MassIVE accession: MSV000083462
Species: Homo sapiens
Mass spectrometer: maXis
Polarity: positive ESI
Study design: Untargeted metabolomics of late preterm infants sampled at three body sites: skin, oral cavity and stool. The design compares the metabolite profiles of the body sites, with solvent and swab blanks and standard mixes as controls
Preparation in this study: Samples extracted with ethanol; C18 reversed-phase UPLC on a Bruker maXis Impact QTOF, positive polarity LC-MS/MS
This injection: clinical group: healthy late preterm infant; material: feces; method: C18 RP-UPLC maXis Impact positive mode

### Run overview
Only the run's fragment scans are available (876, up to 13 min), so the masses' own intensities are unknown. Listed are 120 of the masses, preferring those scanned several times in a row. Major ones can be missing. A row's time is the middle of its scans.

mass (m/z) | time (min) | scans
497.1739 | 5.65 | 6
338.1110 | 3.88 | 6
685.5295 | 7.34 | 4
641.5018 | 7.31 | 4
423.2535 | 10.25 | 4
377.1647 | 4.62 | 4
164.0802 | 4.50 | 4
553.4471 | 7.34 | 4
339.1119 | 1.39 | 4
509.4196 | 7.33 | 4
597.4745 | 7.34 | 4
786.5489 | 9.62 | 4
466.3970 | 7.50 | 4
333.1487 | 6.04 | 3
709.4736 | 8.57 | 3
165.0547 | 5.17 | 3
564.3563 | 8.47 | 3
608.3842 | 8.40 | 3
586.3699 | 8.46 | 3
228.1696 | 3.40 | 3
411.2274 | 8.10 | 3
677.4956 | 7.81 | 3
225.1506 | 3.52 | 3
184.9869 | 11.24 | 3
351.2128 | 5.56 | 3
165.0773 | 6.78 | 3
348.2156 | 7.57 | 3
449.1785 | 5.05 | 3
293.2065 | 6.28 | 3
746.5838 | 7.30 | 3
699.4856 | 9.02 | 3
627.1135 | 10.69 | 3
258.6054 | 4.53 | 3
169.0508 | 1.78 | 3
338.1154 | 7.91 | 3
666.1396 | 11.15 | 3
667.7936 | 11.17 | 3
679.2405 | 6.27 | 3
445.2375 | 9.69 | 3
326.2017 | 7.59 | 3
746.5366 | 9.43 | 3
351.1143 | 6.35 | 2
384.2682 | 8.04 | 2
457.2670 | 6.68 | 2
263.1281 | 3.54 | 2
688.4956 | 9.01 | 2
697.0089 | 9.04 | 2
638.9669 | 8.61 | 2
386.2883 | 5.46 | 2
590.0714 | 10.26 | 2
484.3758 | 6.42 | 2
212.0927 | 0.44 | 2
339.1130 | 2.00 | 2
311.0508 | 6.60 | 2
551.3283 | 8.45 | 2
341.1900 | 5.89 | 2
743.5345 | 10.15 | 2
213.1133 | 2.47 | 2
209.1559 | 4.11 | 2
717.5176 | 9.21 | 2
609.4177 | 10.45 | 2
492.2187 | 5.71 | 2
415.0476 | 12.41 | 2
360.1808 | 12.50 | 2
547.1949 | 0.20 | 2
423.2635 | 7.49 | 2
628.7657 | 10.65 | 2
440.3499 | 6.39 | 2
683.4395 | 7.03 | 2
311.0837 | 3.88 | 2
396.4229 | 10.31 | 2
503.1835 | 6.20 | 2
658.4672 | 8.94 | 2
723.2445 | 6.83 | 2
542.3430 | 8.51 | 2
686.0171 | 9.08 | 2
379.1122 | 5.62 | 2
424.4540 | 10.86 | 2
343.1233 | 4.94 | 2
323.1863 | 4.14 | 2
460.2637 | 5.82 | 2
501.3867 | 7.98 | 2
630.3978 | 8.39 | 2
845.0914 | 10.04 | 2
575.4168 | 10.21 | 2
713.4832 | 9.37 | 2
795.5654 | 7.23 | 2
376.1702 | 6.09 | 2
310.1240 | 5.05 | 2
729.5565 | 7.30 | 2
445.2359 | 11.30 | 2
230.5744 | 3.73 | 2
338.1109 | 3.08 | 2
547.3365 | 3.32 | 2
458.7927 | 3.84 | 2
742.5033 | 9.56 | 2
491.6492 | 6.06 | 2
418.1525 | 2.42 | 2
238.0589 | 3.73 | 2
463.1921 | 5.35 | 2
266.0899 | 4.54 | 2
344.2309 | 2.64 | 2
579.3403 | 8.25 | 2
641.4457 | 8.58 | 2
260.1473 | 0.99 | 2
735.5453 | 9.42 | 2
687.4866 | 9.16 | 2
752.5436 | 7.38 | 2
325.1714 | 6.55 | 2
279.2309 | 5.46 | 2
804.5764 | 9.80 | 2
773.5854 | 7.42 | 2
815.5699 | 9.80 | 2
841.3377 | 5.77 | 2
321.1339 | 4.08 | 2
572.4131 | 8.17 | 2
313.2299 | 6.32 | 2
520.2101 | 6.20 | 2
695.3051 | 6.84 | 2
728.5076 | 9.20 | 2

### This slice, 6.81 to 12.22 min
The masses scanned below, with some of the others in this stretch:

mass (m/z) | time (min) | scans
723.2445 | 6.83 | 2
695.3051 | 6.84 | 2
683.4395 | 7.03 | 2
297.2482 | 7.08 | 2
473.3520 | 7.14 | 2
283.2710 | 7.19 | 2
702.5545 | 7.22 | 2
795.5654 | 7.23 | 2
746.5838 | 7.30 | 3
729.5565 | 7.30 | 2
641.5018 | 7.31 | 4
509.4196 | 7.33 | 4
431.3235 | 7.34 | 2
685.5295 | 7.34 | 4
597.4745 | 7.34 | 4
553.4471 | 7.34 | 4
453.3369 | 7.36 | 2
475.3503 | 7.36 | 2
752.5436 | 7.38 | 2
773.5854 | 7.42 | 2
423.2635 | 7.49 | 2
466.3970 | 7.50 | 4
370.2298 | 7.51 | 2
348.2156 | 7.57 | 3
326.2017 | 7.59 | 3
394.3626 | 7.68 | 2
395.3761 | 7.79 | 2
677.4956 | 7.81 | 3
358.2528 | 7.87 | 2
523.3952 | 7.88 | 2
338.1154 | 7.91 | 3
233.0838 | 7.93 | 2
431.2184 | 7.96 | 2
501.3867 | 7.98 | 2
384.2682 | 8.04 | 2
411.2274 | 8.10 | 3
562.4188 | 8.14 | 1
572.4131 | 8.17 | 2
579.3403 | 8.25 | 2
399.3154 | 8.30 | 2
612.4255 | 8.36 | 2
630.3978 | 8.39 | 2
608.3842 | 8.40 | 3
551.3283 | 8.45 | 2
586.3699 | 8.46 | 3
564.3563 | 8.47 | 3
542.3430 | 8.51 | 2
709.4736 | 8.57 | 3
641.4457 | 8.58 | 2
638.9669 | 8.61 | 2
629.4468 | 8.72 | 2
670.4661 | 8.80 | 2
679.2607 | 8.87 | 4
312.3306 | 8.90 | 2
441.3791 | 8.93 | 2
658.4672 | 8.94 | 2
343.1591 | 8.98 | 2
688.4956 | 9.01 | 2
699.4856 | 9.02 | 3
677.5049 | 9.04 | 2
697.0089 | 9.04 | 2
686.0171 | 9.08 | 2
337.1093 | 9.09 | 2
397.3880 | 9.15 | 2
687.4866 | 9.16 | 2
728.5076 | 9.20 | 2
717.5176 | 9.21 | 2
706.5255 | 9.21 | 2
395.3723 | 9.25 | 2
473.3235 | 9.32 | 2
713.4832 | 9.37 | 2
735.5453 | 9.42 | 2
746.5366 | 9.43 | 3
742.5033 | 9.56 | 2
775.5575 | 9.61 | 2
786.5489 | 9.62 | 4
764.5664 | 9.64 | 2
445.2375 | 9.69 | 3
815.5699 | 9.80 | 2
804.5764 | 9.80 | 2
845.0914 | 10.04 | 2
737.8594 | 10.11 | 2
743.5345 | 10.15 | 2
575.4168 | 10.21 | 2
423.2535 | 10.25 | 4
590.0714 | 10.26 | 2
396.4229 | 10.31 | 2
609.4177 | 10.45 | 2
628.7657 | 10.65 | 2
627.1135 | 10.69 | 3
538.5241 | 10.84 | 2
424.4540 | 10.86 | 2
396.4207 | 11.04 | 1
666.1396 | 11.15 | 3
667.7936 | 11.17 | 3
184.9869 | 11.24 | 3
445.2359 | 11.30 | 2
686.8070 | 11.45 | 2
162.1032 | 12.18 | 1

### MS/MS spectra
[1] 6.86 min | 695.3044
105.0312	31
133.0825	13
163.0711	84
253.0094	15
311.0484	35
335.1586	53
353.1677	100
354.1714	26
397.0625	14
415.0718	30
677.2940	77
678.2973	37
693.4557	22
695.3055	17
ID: C38H45F2N2O6S+ fits the precursor's mass; [M+H]+ of C38H44F2N2O6S. Structure not assigned.
Peak assignments: 105.0312 C2H5N2O3+; 133.0825 C7H11F2+; 163.0711 C6H12FN2S+; 677.2940 C38H43F2N2O5S+ (loss of H2O); 695.3055 C38H45F2N2O6S+ precursor

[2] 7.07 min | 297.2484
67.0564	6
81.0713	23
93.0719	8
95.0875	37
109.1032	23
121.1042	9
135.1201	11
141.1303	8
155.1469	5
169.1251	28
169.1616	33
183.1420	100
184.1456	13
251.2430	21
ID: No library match. Formula: undetermined. Precursor loses CH2O2 to 251.2430. Low-mass fragments fit 81.0713 C6H9+.

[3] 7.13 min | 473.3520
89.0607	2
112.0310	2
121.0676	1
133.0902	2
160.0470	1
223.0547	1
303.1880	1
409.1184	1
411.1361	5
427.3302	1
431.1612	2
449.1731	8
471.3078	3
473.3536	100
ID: Tentative composition C26H49O7+. A better scan would help confirm this.

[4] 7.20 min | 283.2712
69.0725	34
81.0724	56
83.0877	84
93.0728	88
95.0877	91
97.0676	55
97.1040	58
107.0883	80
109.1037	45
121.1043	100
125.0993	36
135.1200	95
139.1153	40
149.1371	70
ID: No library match. Formula: undetermined.

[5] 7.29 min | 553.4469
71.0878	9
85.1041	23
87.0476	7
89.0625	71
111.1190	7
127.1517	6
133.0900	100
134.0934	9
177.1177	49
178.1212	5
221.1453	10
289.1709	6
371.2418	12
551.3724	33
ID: Tentative composition C28H61N2O8+. Another ion of the same compound would help confirm this. Some main peaks are unassigned, so the spectrum may be mixed.

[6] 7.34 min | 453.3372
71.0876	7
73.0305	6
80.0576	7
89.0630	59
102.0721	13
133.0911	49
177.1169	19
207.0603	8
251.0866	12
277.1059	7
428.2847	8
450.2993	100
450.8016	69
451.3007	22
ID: Tentative composition C30H45O3+. This spectrum alone may not be enough to confirm it. Some main peaks are unassigned, so the spectrum may be mixed.

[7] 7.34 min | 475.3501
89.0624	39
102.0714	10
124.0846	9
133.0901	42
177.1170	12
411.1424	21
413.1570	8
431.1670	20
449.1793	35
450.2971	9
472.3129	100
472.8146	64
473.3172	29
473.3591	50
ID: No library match. Formula: undetermined.

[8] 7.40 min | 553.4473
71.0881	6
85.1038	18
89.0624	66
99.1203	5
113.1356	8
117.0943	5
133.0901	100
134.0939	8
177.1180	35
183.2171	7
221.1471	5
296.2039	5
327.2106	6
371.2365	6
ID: Tentative composition C28H61N2O8+. Another ion of the same compound would help confirm this. Some main peaks are unassigned, so the spectrum may be mixed.

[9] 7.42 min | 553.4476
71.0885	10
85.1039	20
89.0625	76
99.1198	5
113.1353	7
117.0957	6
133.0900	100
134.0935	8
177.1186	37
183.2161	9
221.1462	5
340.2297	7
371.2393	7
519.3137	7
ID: Tentative composition C28H61N2O8+. Another ion of the same compound would help confirm this. Some main peaks are unassigned, so the spectrum may be mixed.

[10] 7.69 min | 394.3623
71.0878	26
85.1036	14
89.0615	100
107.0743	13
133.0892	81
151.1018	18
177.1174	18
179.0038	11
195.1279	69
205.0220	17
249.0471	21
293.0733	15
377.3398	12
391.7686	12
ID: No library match. Formula: undetermined. Low-mass fragments fit 89.0615 C4H9O2+. Possible markers: 89.0615 (polyethylene glycol unit).

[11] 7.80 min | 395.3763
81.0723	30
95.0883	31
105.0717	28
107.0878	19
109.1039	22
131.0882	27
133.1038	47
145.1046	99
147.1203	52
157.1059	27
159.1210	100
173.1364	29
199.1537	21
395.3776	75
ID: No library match. Formula: undetermined. Low-mass fragments fit 105.0717 C8H9+.

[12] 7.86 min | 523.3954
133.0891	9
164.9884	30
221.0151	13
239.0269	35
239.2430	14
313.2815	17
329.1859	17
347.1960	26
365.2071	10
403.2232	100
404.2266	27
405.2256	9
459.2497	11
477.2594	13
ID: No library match. Formula: undetermined.

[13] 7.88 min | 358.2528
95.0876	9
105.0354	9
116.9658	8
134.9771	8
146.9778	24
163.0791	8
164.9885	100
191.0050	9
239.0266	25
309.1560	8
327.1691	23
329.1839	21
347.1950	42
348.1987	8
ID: Likely calcium adduct ion: CaC17H38N2O3+.

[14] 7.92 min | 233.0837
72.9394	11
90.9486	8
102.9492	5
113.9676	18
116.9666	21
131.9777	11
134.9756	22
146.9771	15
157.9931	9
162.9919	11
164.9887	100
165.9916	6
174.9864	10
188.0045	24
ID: Reads as metal adduct ion.

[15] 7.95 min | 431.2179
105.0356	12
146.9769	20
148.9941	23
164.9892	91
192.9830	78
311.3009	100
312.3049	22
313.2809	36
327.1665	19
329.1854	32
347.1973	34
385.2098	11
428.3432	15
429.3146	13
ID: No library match. Formula: undetermined. Precursor loses CH2O2 to 385.2098.

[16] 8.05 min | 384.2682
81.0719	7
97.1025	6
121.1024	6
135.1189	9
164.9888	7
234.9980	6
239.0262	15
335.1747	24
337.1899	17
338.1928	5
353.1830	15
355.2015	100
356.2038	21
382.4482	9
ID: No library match. Formula: undetermined. Low-mass fragments fit 135.1189 C10H15+, 121.1024 C9H13+, 97.1025 C7H13+.

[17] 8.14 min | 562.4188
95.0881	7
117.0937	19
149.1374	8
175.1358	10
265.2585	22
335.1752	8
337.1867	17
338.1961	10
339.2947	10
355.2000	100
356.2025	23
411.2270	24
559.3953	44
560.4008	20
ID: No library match. Formula: undetermined.

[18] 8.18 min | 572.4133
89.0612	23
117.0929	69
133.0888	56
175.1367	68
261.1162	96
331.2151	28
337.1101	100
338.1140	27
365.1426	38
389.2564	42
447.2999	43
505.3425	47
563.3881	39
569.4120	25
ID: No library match. Formula: undetermined. Low-mass fragments fit 117.0929 C6H13O2+, 89.0612 C4H9O2+. Possible markers: 89.0612 (polyethylene glycol unit).

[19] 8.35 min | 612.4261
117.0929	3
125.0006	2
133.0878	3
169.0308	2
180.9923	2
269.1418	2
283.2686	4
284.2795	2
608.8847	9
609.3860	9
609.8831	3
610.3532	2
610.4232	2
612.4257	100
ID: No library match. Formula: undetermined. Low-mass fragments fit 117.0929 C6H13O2+.

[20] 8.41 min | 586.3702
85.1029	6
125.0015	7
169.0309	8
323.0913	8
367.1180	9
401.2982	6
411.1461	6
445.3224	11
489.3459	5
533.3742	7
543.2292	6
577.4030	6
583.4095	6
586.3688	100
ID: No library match. Formula: undetermined. Low-mass fragments fit 85.1029 C6H13+.

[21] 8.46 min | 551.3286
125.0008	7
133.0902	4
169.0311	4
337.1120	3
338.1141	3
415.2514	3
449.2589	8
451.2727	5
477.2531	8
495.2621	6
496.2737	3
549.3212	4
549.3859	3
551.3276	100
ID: Tentative composition C33H44FN2O4+. A better scan would help confirm this.
Chance of each structure for C33H43FN2O4 [M+H]+: Cc1nc2c(cc(C3CCC(C)(C)CC3)n2C)c(-c2cc(F)c3c(c2C)CCCO3)c1C(OC(C)(C)C)C(=O)O (27%); other (73%)
Peak assignments: 169.0311 C8H6FO3+; 551.3276 C33H44FN2O4+ precursor

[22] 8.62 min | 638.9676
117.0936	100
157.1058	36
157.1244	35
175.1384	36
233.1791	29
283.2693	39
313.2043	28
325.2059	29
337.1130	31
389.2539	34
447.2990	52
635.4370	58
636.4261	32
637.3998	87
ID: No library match. Formula: undetermined. Low-mass fragments fit 157.1244 C9H17O2+.

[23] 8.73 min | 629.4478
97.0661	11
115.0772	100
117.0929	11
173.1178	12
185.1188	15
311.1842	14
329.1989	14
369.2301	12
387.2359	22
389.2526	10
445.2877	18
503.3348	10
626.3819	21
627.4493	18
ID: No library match. Formula: undetermined. Low-mass fragments fit 117.0929 C6H13O2+, 115.0772 C6H11O2+, 97.0661 C6H9O+.

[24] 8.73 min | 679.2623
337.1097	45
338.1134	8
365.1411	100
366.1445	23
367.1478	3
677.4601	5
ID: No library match. Ranked ion formulas (unconfirmed): C33H43O15+, score 0.34; C31H44NaO15+, score 0.12.

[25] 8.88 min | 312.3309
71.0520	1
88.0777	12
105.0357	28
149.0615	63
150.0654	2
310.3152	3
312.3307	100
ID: Composition C20H42NO+; not identified further. A better scan would help confirm this. Some main peaks are unassigned, so the spectrum may be mixed.

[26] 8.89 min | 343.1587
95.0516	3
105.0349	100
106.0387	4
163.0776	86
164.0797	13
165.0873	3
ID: Tentatively Di(propylene glycol) dibenzoate, CC(COCC(C)OC(=O)c1ccccc1)OC(=O)c1ccccc1 (C20H22O5, [M+H]+).
Chance of each structure for C20H22O5 [M+H]+: Di(propylene glycol) dibenzoate, CC(COCC(C)OC(=O)c1ccccc1)OC(=O)c1ccccc1 (61%); 2-(2-benzoyloxypropoxy)propyl benzoate, CC(COC(=O)c1ccccc1)OCC(C)OC(=O)c1ccccc1 (11%); 3-(3-benzoyloxypropoxy)propyl benzoate, O=C(OCCCOCCCOC(=O)c1ccccc1)c1ccccc1 (10%); 2-(1-benzoyloxypropan-2-yloxy)propyl benzoate, CC(COC(=O)c1ccccc1)OC(C)COC(=O)c1ccccc1 (9%); other (9%)
Peak assignments: 105.0349 C7H5O+; 163.0776 C10H11O2+

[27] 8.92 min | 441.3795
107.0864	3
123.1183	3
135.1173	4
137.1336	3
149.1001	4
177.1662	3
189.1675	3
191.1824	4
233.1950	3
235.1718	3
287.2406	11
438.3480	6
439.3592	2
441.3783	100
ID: Tentative composition C30H49O2+. A better scan would help confirm this.
Chance of each structure for C30H48O2 [M+H]+: 11-oxo-alpha-amyrin, CC1CCC2(C)CCC3(C)C(=CC(=O)C4C5(C)CCC(O)C(C)(C)C5CCC43C)C2C1C (9%); 11-oxo-beta-amyrin, CC1(C)CCC2(C)CCC3(C)C(=CC(=O)C4C5(C)CCC(O)C(C)(C)C5CCC43C)C2C1 (7%); other (84%)
Peak assignments: 107.0864 C8H11+; 123.1183 C9H15+; 135.1173 C10H15+; 137.1336 C10H17+; 177.1662 C13H21+; 235.1718 C15H23O2+; 287.2406 C20H31O+; 441.3783 C30H49O2+ precursor

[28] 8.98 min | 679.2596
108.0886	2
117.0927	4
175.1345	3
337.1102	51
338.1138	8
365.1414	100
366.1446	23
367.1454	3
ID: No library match. Ranked ion formulas (unconfirmed): C31H44NaO15+, score 0.11.

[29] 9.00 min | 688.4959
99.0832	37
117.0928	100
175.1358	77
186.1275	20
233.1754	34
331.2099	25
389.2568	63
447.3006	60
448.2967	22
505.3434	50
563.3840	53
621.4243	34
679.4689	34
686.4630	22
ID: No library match. Formula: undetermined. Low-mass fragments fit 117.0928 C6H13O2+.

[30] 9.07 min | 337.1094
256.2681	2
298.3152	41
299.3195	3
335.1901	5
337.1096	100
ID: Tentative composition C18H18NaO5+. A better scan would help confirm this.

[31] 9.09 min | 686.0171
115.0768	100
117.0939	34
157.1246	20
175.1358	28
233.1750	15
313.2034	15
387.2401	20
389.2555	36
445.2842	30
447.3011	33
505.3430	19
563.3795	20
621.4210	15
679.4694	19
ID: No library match. Formula: undetermined. Low-mass fragments fit 157.1246 C9H17O2+, 115.0768 C6H11O2+.

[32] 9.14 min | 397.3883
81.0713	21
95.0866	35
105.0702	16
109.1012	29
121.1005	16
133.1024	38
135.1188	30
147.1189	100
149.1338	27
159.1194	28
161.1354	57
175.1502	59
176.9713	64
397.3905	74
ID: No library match. Formula: undetermined. Low-mass fragments fit 149.1338 C11H17+, 147.1189 C11H15+, 135.1188 C10H15+, 133.1024 C10H13+, 95.0866 C7H11+, 81.0713 C6H9+.

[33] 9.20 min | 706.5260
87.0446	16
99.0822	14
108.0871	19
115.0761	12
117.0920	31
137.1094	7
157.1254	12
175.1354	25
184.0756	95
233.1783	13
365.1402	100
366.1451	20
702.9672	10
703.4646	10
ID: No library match. Formula: undetermined. Low-mass fragments fit 137.1094 C8H13N2+, 99.0822 C6H11O+, 87.0446 C4H7O2+.

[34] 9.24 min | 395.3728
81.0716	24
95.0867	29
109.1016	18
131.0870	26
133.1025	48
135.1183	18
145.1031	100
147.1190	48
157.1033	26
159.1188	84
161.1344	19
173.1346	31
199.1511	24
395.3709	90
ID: Likely formula C29H50O2 ([M+H-2H2O]+, ion C29H47+).
Peak assignments: 81.0716 C6H9+; 95.0867 C7H11+; 109.1016 C8H13+; 131.0870 C10H11+; 133.1025 C10H13+; 135.1183 C10H15+; 145.1031 C11H13+; 147.1190 C11H15+; 157.1033 C12H13+; 159.1188 C12H15+; 161.1344 C12H17+; 173.1346 C13H17+; 199.1511 C15H19+; 395.3709 C29H47+ precursor

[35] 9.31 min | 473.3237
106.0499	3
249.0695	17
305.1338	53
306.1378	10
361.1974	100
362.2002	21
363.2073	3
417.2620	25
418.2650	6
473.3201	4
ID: Likely formula C29H45O3P ([M+H]+, ion C29H46O3P+). Class: Benzene and substituted derivatives.
Chance of each structure for C29H45O3P [M+H]+: CC(C)(C)c1ccc(OP(C)(=O)Oc2ccc(C(C)(C)C)cc2C(C)(C)C)c(C(C)(C)C)c1 (25%); bis(2,4-ditert-butylphenyl) methyl phosphite, COP(Oc1ccc(C(C)(C)C)cc1C(C)(C)C)Oc1ccc(C(C)(C)C)cc1C(C)(C)C (14%); Cc1cc(C(C)(C)C)c(OP(O)Oc2ccc(C(C)(C)C)cc2C(C)(C)C)c(C(C)(C)C)c1 (11%); other (50%)
Peak assignments: 249.0695 C13H14O3P+; 305.1338 C17H22O3P+; 361.1974 C21H30O3P+; 473.3201 C29H46O3P+ precursor

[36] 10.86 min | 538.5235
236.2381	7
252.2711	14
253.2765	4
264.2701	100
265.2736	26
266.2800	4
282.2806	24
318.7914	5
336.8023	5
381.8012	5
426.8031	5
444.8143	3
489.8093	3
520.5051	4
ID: Fragments are those of a ceramide. Mass fits Cer 18:1;O2/16:0, C34H67NO3, as [M+H]+. Double-bond positions are not determined.
Peak assignments: 236.2381 C16H30N+; 252.2711 C17H34N+; 264.2701 C18H34N+; 282.2806 C18H36NO+

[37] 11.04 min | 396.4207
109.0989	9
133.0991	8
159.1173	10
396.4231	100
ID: Tentative composition C26H54NO+. A better scan would help confirm this.

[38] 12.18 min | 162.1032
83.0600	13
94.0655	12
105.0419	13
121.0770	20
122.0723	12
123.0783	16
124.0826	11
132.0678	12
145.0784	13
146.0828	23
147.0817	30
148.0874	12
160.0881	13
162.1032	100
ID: Tentative composition C9H12N3+. A better scan would help confirm this.

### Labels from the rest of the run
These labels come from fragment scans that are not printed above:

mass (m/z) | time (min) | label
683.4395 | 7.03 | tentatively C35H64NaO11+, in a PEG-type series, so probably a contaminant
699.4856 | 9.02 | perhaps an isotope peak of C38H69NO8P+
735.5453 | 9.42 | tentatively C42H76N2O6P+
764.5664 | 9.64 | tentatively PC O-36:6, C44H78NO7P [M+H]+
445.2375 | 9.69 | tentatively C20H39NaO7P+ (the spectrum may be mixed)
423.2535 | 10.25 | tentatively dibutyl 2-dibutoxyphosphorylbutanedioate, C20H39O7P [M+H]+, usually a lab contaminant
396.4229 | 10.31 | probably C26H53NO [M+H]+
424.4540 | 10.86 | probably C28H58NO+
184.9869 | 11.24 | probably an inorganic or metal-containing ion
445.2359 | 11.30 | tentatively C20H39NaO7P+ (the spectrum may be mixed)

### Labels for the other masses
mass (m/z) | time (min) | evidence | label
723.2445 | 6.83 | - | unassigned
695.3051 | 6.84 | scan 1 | probably C38H44F2N2O6S [M+H]+
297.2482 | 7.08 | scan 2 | unassigned
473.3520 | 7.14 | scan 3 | tentatively C26H49O7+
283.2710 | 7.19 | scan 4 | unassigned
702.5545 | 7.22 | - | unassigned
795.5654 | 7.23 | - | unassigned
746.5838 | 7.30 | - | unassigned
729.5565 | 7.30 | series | likely an ethoxylated polymer, one of a series 44.026 Da apart in neutral mass
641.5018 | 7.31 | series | likely an ethoxylated polymer, one of a series 44.026 Da apart in neutral mass
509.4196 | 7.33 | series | likely an ethoxylated polymer, one of a series 44.026 Da apart in neutral mass
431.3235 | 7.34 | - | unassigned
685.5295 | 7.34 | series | likely an ethoxylated polymer, one of a series 44.026 Da apart in neutral mass
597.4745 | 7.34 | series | likely an ethoxylated polymer, one of a series 44.026 Da apart in neutral mass
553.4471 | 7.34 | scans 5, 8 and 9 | tentatively C28H61N2O8+ (the spectrum may be mixed)
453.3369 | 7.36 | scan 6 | tentatively C30H45O3+ (the spectrum may be mixed)
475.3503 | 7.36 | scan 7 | unassigned
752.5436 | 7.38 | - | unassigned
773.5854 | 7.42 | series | likely an ethoxylated polymer, one of a series 44.026 Da apart in neutral mass
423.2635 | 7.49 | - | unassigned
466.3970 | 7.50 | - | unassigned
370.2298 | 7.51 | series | likely an ethoxylated polymer, one of a series 44.026 Da apart in neutral mass
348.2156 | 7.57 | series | likely an ethoxylated polymer, one of a series 44.026 Da apart in neutral mass
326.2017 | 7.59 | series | likely an ethoxylated polymer, one of a series 44.026 Da apart in neutral mass
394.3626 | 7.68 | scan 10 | unassigned
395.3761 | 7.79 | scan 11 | unassigned
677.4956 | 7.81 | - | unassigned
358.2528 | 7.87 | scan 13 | probably a calcium adduct ion
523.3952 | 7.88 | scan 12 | unassigned
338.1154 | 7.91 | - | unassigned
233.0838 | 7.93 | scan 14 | probably a metal adduct ion
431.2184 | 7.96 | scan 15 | unassigned
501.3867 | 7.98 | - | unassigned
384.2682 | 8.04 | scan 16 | unassigned
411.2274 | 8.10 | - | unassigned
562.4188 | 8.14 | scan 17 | unassigned
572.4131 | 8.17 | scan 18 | unassigned
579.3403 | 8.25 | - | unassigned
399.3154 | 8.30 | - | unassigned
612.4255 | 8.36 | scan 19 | unassigned
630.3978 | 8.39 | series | likely an ethoxylated polymer, one of a series 44.026 Da apart in neutral mass
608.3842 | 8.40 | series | likely an ethoxylated polymer, one of a series 44.026 Da apart in neutral mass
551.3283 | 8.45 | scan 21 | tentatively C33H44FN2O4+
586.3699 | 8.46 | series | likely an ethoxylated polymer, one of a series 44.026 Da apart in neutral mass
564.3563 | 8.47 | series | likely an ethoxylated polymer, one of a series 44.026 Da apart in neutral mass
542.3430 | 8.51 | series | likely an ethoxylated polymer, one of a series 44.026 Da apart in neutral mass
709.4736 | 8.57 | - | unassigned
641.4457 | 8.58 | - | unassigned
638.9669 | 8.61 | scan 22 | unassigned
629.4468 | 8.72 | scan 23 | unassigned
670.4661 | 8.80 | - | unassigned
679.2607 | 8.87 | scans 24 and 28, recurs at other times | unassigned (perhaps background, or a peak's tail)
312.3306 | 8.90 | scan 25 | probably C20H42NO+ (the spectrum may be mixed)
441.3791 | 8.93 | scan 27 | tentatively C30H49O2+
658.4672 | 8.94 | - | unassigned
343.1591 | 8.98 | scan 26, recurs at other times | tentatively Di(propylene glycol) dibenzoate, C20H22O5 [M+H]+, usually a lab contaminant (perhaps background, or a peak's tail)
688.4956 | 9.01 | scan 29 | unassigned
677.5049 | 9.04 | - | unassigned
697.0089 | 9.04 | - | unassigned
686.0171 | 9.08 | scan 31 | unassigned
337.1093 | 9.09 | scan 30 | tentatively C18H18NaO5+
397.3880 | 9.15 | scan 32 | unassigned
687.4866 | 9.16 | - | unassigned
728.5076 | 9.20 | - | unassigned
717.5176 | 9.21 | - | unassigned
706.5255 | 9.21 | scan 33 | unassigned
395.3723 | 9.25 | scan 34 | probably C29H50O2 [M+H-2H2O]+
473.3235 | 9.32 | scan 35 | probably C29H45O3P [M+H]+
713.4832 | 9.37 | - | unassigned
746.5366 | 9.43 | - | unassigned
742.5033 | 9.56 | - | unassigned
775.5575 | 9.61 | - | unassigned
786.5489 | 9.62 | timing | probably [M+Na]+ of the molecule that gives 764.5664 (tentatively PC O-36:6)
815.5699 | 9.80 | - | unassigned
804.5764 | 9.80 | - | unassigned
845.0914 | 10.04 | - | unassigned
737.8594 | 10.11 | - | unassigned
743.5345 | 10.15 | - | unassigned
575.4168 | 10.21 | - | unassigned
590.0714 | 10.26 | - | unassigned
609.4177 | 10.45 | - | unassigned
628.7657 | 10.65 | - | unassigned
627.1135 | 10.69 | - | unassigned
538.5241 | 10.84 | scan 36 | Cer 18:1;O2/16:0, C34H67NO3 [M+H]+
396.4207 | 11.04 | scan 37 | tentatively C26H54NO+
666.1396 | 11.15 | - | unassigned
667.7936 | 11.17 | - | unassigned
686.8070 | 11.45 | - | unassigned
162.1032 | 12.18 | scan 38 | tentatively C9H12N3+

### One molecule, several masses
- At 9.64 min, 2 masses probably come from one molecule, tentatively PC O-36:6 (C44H78NO7P): 764.5664 [M+H]+ and 786.5489 [M+Na]+.